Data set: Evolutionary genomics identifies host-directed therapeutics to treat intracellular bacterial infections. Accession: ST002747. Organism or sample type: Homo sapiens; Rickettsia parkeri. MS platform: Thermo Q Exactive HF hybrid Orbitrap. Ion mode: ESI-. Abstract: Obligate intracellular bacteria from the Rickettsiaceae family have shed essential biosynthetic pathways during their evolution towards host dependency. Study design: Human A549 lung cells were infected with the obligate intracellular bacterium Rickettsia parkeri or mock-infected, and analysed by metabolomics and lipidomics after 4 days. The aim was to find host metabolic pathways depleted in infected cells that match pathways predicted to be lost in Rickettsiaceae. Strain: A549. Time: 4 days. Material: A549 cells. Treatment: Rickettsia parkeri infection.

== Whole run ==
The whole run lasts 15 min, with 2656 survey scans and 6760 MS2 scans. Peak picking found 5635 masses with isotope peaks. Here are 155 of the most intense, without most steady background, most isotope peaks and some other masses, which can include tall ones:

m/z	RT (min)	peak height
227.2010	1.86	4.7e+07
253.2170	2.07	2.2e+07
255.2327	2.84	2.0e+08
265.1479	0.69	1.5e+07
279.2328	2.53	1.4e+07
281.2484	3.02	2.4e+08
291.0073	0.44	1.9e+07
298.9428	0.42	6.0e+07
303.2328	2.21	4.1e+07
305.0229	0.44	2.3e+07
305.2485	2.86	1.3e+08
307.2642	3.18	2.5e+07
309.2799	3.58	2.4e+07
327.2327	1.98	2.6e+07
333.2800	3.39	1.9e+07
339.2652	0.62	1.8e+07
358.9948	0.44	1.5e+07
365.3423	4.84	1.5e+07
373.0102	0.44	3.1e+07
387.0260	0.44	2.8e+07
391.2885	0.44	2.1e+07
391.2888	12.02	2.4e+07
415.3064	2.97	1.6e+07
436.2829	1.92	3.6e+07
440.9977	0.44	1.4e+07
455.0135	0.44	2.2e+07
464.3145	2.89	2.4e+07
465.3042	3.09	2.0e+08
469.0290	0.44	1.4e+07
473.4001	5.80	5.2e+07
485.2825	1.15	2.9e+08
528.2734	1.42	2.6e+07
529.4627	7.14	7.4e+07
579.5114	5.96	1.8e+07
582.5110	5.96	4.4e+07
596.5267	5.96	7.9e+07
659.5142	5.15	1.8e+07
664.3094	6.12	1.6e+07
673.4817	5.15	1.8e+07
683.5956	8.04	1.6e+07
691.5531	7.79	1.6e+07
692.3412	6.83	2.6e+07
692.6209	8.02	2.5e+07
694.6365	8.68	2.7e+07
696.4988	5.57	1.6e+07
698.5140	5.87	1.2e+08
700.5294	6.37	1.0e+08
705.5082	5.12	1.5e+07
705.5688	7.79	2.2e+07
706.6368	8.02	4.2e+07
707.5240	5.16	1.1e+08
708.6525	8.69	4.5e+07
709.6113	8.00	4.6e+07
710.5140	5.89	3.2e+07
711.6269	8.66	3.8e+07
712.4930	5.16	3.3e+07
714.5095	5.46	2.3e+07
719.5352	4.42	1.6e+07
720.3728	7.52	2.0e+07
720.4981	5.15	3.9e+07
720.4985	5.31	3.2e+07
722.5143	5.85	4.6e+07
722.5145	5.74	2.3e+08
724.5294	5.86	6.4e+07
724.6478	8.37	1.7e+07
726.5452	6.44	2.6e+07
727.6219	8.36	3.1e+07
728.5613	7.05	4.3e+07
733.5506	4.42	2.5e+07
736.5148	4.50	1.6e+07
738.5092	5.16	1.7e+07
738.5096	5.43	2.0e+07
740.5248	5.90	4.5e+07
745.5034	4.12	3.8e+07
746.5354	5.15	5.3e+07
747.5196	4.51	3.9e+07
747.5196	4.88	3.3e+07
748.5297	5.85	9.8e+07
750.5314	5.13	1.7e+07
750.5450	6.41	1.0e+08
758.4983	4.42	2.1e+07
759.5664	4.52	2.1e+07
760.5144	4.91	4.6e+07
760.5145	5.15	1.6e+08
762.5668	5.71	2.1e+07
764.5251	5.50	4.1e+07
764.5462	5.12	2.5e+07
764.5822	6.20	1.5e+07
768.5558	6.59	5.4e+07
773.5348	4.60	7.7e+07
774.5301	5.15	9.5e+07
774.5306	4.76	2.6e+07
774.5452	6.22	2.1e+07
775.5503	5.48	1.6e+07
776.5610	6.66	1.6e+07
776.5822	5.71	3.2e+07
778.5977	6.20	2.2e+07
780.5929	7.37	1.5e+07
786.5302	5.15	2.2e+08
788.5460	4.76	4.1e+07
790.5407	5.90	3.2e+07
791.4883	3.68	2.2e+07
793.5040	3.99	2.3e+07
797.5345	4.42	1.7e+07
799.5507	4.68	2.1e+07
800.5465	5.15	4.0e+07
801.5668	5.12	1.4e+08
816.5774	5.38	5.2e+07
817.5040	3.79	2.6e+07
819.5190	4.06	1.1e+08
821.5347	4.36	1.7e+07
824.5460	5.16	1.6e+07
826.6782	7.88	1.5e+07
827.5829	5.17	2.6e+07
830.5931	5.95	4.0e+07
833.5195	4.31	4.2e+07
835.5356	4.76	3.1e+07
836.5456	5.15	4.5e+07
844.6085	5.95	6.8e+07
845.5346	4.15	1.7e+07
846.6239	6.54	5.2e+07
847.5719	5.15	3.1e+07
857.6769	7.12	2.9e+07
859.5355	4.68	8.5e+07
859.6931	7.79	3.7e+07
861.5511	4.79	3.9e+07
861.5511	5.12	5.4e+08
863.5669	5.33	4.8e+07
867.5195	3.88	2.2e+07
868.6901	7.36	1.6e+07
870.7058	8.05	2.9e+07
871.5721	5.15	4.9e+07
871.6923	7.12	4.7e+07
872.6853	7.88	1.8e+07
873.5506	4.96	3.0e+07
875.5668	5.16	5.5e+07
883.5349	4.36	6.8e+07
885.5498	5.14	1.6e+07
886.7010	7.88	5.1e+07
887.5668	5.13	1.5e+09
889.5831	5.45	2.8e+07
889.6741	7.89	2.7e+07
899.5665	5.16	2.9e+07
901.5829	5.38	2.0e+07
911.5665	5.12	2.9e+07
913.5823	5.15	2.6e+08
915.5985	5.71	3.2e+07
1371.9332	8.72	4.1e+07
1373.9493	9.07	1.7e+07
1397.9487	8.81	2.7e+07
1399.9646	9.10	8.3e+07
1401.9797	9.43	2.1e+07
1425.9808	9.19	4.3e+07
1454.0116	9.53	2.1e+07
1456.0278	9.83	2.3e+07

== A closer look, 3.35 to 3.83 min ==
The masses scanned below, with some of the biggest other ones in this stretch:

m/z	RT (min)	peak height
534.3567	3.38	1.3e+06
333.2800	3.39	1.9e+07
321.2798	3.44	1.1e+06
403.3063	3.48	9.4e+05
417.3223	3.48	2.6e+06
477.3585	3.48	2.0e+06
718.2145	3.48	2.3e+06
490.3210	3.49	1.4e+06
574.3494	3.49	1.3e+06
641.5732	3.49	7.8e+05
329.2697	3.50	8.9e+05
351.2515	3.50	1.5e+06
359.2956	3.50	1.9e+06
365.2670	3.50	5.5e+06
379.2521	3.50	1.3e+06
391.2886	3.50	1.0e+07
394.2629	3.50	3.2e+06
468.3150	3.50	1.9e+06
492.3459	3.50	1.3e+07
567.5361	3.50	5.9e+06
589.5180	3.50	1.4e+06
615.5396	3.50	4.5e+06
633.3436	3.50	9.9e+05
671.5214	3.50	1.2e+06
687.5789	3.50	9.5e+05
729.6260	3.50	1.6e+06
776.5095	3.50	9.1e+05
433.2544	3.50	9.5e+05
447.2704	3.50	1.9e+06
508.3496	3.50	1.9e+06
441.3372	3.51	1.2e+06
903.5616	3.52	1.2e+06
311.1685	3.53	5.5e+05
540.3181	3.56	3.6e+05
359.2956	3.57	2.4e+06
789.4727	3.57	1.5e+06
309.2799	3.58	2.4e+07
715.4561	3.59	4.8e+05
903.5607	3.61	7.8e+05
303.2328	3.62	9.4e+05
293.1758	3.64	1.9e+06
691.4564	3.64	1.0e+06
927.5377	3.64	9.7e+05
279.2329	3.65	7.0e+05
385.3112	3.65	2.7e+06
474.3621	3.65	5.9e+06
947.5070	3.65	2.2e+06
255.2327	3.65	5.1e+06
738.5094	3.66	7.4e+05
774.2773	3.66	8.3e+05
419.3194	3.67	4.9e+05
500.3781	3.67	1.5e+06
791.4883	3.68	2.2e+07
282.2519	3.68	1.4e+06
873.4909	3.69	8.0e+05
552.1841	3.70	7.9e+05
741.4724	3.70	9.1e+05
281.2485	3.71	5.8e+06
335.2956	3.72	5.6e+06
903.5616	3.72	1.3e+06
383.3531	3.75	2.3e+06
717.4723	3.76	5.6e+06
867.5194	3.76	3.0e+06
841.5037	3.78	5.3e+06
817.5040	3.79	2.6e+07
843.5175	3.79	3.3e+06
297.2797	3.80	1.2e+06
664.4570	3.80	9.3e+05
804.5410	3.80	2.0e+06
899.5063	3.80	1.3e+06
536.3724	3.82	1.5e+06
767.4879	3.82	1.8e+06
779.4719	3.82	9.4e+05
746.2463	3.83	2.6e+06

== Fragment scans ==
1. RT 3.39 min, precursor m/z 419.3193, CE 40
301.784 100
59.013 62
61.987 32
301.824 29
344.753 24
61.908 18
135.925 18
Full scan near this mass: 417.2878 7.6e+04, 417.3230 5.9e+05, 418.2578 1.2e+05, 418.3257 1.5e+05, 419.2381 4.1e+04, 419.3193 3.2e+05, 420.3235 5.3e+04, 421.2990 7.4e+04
Tentative composition C23H45O6-. The selected precursor is its M+2 isotope peak.

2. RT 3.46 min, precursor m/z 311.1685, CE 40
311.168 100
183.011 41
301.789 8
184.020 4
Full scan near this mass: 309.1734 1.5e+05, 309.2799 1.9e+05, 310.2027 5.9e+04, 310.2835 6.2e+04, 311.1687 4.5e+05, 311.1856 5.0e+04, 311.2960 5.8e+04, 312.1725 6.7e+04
Ion C17H27O3S-, likely [M-H]- of C17H28O3S; structure open.
Peaks:
  311.168 C17H27O3S- precursor
  183.011 C8H7O3S-
Structure candidates for C17H28O3S [M-H]-, most likely first:
  4-undecan-3-ylbenzenesulfonic acid, CCCCCCCCC(CC)c1ccc(S(=O)(=O)O)cc1, p=0.13
  4-undecan-6-ylbenzenesulfonic acid, CCCCCC(CCCCC)c1ccc(S(=O)(=O)O)cc1, p=0.11
  C11-LAS, CCCCCCC(CCCC)c1ccc(S(=O)(=O)O)cc1, p=0.07
  4-undecan-2-ylbenzenesulfonic acid, CCCCCCCCCC(C)c1ccc(S(=O)(=O)O)cc1, p=0.07
  other, p=0.62

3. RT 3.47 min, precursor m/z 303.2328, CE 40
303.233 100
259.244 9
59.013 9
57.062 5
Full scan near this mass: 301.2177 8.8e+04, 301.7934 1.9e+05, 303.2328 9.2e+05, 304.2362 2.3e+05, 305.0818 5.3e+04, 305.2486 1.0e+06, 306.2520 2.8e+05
Ion C20H31O2-, likely [M-H]- of C20H32O2; structure open.

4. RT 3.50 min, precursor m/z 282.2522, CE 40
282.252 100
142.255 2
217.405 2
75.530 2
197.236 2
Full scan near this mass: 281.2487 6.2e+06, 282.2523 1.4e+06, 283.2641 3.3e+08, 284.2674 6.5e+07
Tentative composition C18H33O2-. The selected precursor is its M+1 isotope peak.

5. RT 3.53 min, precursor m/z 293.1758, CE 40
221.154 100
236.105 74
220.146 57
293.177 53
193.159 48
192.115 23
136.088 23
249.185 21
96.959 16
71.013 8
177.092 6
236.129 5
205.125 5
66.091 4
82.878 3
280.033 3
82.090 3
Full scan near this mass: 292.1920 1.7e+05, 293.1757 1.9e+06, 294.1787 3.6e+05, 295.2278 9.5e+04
The ion is best explained as C17H25O4-.
Peaks:
  293.177 C17H25O4- precursor
  249.185 C16H25O2- (CO2 lost)
  236.105 C13H16O4-•
  221.154 C14H21O2- (C3H4O2 lost)
  220.146 C14H20O2-•
  193.159 C13H21O-
  192.115 C12H16O2-•
  177.092 C11H13O2-
  136.088 C9H12O-•
  71.013 C3H3O2-

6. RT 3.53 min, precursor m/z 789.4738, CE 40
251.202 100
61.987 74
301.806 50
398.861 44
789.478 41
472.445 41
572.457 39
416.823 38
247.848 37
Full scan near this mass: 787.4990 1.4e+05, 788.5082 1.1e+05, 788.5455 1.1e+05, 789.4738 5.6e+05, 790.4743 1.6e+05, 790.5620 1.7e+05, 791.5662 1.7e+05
Tentative composition C44H70O10P-. A better scan would help confirm this. Much of the strong signal is not assigned to this ion.

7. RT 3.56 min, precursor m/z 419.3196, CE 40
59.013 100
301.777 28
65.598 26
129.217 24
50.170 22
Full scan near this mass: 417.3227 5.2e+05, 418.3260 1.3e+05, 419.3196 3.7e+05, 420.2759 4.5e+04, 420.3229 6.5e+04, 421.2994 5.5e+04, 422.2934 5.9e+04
Tentative composition C23H45O6-. The selected precursor is its M+2 isotope peak.

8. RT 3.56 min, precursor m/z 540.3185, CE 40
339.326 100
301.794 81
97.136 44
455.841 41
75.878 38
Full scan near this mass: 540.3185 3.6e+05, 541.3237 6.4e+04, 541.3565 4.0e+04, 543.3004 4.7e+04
Tentative composition C28H46NO9-. Much of the strong signal is not assigned to this ion.

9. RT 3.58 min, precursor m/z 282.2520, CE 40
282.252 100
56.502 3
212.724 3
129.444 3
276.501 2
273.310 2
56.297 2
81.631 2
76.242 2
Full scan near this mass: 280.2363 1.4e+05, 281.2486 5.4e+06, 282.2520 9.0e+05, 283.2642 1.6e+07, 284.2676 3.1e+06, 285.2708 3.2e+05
Tentative composition C18H33O2-. The selected precursor is its M+1 isotope peak.

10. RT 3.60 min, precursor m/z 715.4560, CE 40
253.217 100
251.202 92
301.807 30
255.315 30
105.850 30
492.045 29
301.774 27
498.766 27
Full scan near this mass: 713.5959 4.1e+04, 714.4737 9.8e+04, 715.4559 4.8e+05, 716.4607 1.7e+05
Ion C38H68O10P-, likely [M-H]- of C38H69O10P; structure open. A better scan would help confirm this.
Peaks:
  253.217 C16H29O2-
  251.202 C16H27O2-

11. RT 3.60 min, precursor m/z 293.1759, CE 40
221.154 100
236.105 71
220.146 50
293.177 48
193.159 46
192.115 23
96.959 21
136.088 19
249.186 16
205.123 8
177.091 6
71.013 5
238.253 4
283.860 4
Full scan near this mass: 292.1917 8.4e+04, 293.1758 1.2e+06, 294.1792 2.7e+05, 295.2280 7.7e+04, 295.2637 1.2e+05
Level 4: C17H25O4-.
Peaks:
  293.177 C17H25O4- precursor
  249.186 C16H25O2- (CO2 lost)
  236.105 C13H16O4-•
  221.154 C14H21O2- (C3H4O2 lost)
  220.146 C14H20O2-•
  205.123 C13H17O2- (C4H8O2 lost)
  193.159 C13H21O-
  192.115 C12H16O2-•
  177.091 C11H13O2-
  136.088 C9H12O-•

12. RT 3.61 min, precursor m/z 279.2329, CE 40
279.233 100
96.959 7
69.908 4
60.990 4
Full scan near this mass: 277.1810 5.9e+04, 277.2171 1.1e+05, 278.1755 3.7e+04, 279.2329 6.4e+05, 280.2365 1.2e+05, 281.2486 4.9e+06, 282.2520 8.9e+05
Tentative composition C18H31O2-.

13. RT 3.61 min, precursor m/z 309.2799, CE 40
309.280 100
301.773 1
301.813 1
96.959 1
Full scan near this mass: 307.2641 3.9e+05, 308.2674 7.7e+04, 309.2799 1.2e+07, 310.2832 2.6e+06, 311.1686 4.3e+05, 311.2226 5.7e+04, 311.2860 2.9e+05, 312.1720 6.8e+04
Tentative composition C20H37O2-. A better scan would help confirm this.

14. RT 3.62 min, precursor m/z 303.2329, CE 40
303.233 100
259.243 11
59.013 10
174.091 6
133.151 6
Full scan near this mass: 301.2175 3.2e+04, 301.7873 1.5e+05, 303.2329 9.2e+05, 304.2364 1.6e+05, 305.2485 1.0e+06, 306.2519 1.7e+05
Ion formula C20H31O2-; adduct and structure open. Possibly formed in the source.
Peaks:
  303.233 C20H31O2- precursor
  259.243 C19H31- (CO2 lost)
  59.013 C2H3O2-

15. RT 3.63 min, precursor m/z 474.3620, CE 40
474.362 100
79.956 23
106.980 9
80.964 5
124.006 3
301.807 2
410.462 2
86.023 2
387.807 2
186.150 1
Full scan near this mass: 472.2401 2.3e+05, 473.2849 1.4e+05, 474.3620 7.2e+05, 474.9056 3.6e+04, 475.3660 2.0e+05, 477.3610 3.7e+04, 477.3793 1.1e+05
Tentative composition C26H52NO4S-.

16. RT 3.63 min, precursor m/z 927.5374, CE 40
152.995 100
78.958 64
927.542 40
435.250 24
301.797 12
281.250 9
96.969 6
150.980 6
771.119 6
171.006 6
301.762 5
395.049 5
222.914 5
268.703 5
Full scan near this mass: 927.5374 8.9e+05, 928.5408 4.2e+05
[M-H]- of C45H86O15P2; a weak lead is CCCCCCCCC=CCCCCCCCC(=O)OCC(O)COP(=O)(O)OCC(O)COP(=O)(O)OCC(O)COC(=O)CCCCCCCC=CCCCCCCCC or something close to it.
Peaks:
  927.542 C45H85O15P2- precursor
  435.250 C21H40O7P-
  171.006 C3H8O6P-
  152.995 C3H6O5P-
  150.980 C3H4O5P-
  96.969 H2O4P-

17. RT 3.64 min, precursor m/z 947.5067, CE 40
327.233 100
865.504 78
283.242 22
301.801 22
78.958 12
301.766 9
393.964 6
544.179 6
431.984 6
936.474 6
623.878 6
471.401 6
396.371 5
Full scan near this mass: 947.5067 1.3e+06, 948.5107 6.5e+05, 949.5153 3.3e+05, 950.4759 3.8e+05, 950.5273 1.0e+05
Ion C47H81O15P2-, likely [M-H]- of C47H82O15P2; structure open.
Peaks:
  327.233 C22H31O2-
  283.242 C21H31-
  78.958 O3P-
Structure candidates for C47H82O15P2 [M-H]-, most likely first:
  CCC=CCC=CCC=CCC=CCC=CCC=CCCC(=O)OCC(O)COP(=O)(O)OCC(O)COP(=O)(O)OCC(O)COC(=O)CCCCCCCCCCCCCCC, p=0.16
  other, p=0.84

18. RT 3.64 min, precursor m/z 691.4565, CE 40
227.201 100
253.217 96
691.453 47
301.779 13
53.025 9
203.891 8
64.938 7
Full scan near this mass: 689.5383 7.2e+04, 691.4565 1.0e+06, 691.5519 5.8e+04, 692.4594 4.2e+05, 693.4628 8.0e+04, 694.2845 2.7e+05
Ion C36H68O10P-, likely [M-H]- of C36H69O10P; structure open.
Peaks:
  691.453 C36H68O10P- precursor
  253.217 C16H29O2-
  227.201 C14H27O2-

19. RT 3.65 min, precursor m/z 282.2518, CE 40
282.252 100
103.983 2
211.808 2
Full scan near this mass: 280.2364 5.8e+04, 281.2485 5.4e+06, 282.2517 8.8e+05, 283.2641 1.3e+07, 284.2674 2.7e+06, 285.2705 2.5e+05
Tentative composition C18H33O2-. The selected precursor is its M+1 isotope peak.

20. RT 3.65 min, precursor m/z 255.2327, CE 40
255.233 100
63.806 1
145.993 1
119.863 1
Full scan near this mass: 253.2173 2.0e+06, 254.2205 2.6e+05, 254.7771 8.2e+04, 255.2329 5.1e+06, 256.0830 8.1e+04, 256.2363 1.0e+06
Tentative composition C16H31O2-. A better scan would help confirm this.

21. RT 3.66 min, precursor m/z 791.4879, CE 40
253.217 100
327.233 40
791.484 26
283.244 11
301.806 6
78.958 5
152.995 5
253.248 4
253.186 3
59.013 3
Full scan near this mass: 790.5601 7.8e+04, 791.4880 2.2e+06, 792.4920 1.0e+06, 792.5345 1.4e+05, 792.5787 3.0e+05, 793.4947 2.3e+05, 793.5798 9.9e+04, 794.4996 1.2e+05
Lipid: PG 16:1_22:6 (C44H73O10P, [M-H]-).
Peaks:
  791.484 C44H72O10P- precursor
  327.233 C22H31O2-
  253.217 C16H29O2-
  152.995 C3H6O5P-
  78.958 O3P-

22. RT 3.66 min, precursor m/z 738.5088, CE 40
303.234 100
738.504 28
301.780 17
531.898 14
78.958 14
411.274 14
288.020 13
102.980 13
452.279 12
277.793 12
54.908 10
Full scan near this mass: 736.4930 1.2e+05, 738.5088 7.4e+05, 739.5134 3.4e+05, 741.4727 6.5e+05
Probably PE 36:4, C41H74NO8P, as [M-H]-.
Peaks:
  738.504 C41H73NO8P- precursor
  288.020 C14H9O5P-•

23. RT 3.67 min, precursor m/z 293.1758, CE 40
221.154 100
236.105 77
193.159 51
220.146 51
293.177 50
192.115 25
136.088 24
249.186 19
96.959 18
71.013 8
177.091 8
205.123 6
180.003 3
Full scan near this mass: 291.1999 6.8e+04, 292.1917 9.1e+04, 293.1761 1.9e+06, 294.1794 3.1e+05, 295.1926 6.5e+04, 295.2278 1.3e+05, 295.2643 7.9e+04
Losses from the precursor: CO2 to 249.186.

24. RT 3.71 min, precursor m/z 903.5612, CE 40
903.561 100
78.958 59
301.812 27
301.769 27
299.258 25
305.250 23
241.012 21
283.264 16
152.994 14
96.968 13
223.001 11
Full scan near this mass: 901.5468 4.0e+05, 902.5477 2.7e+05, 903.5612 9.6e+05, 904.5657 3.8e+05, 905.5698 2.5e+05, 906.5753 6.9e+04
Ion formula C47H84O14P-; adduct and structure open.

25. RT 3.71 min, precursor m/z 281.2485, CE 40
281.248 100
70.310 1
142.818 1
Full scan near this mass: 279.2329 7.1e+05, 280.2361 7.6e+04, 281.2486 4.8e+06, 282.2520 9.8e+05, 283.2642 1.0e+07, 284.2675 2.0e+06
Tentative composition C18H33O2-. A better scan would help confirm this.

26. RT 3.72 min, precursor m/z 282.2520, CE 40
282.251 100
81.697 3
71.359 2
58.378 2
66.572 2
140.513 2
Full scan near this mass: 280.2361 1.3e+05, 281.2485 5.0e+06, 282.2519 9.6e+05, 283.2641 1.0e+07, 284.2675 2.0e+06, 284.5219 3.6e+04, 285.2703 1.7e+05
Tentative composition C18H33O2-. The selected precursor is its M+1 isotope peak.

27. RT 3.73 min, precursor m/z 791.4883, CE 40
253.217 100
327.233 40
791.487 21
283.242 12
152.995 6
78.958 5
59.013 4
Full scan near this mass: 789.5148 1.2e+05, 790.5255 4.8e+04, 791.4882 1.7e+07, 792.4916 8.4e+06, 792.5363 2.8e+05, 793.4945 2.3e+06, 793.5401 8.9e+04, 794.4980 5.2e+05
Lipid: PG 16:1_22:6 (C44H73O10P, [M-H]-).
Peaks:
  791.487 C44H72O10P- precursor
  327.233 C22H31O2-
  283.242 C21H31-
  253.217 C16H29O2-
  152.995 C3H6O5P-

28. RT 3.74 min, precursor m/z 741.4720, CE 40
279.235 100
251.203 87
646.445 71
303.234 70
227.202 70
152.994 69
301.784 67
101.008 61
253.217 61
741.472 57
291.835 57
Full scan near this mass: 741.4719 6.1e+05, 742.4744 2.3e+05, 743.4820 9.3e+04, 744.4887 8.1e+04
Lipid: PG 14:0_20:4 (C40H71O10P, [M-H]-). Double-bond positions are not determined.
Peaks:
  741.472 C40H70O10P- precursor
  253.217 C16H29O2-
  227.202 C14H27O2-

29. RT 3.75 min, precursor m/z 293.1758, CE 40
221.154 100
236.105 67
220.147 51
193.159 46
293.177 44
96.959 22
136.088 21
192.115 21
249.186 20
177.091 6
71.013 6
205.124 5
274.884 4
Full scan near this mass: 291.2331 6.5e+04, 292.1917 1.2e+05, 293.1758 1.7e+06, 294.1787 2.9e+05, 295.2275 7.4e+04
Precursor ion composition C17H25O4-; no structure assigned.
Peaks:
  293.177 C17H25O4- precursor
  249.186 C16H25O2- (CO2 lost)
  236.105 C13H16O4-•
  221.154 C14H21O2- (C3H4O2 lost)
  220.147 C14H20O2-•
  205.124 C13H17O2- (C4H8O2 lost)
  193.159 C13H21O-
  192.115 C12H16O2-•
  136.088 C9H12O-•
  71.013 C3H3O2-

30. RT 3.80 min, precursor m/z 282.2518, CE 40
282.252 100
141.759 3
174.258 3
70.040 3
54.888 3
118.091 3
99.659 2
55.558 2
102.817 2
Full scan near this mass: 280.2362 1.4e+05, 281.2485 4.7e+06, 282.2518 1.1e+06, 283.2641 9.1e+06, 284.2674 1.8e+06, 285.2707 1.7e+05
Tentative composition C18H33O2-. The selected precursor is its M+1 isotope peak.

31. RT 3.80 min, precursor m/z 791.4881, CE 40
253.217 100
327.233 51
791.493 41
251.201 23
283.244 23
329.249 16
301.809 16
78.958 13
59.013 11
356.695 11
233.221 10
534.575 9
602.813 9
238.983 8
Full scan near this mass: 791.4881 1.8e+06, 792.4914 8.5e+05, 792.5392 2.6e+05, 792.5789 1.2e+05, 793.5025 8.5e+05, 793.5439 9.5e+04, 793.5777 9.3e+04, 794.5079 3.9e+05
Ion C44H72O10P-, likely [M-H]- of C44H73O10P; structure open. Class: Glycerophospholipids.
Peaks:
  791.493 C44H72O10P- precursor
  327.233 C22H31O2-
  253.217 C16H29O2-
  251.201 C16H27O2-

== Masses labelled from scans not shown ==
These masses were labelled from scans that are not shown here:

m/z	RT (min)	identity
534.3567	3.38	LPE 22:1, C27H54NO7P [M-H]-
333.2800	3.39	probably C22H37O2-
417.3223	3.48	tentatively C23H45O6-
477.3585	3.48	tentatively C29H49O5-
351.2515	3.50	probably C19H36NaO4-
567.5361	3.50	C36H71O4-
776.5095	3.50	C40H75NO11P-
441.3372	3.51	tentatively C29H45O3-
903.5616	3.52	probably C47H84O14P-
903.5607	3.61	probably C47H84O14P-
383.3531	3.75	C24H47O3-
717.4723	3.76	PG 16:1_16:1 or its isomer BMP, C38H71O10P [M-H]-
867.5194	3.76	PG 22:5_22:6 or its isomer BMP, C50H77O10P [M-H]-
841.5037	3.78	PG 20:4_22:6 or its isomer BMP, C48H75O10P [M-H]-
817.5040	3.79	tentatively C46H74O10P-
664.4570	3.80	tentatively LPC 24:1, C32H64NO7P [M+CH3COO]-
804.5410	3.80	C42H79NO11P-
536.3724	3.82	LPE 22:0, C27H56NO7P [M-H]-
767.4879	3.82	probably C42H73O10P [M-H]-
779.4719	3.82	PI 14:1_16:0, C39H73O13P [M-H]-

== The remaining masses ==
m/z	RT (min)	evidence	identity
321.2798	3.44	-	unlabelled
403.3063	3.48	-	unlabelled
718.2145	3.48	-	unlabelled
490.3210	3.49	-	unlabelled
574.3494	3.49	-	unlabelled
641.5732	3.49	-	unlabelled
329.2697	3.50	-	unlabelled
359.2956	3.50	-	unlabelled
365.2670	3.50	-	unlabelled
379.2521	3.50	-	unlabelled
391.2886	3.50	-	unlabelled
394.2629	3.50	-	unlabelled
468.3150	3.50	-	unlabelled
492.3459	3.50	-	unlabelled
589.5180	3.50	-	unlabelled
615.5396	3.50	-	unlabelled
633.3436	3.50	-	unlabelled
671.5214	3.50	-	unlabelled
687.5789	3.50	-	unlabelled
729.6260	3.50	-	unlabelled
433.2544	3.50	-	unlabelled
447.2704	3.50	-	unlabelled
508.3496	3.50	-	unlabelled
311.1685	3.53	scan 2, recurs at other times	probably C17H28O3S [M-H]- (perhaps background, or a peak's tail)
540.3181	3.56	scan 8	tentatively C28H46NO9- (the spectrum may be mixed)
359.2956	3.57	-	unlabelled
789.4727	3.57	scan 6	tentatively C44H70O10P- (the spectrum may be mixed)
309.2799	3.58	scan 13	tentatively C20H37O2-
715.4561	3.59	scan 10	probably C38H69O10P [M-H]-
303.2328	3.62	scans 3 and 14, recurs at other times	probably C20H32O2 [M-H]- (perhaps background, or a peak's tail)
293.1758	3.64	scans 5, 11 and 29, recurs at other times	C17H25O4- (perhaps background, or a peak's tail)
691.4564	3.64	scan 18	probably C36H69O10P [M-H]-
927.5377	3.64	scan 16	tentatively CCCCCCCCC=CCCCCCCCC(=O)OCC(O)COP(=O)(O)OCC(O)COP(=O)(O)OCC(O)COC(=O)CCCCCCCC=CCCCCCCCC or an isomer, C45H86O15P2 [M-H]-
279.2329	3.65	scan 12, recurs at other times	tentatively C18H31O2- (perhaps background, or a peak's tail)
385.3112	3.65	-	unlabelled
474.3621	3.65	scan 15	tentatively C26H52NO4S-
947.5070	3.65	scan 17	probably C47H82O15P2 [M-H]-
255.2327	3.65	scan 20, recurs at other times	tentatively C16H31O2- (perhaps background, or a peak's tail)
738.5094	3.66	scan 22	likely PE 36:4, C41H74NO8P [M-H]-
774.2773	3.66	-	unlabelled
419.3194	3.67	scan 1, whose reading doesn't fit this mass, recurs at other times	unlabelled (perhaps background, or a peak's tail)
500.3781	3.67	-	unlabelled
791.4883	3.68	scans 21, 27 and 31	PG 16:1_22:6 or its isomer BMP, C44H73O10P [M-H]-
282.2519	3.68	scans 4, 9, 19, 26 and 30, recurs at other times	perhaps an isotope peak of C18H33O2- (perhaps background, or a peak's tail)
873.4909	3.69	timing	probably [M-H+CH3COONa]- of the molecule that gives 791.4883 (PG 16:1_22:6 or its isomer BMP)
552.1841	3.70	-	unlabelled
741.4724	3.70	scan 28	PG 14:0_20:4 or its isomer BMP, C40H71O10P [M-H]-
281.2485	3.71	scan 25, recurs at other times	tentatively C18H33O2- (perhaps background, or a peak's tail)
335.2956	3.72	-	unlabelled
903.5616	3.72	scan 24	probably C47H84O14P-
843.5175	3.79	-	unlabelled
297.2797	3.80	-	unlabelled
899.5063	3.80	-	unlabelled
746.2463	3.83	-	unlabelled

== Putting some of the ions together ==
- At 3.68 min, 2 masses probably come from one molecule, PG 16:1_22:6 or its isomer BMP (C44H73O10P): 791.4883 [M-H]- and 873.4909 [M-H+CH3COONa]-.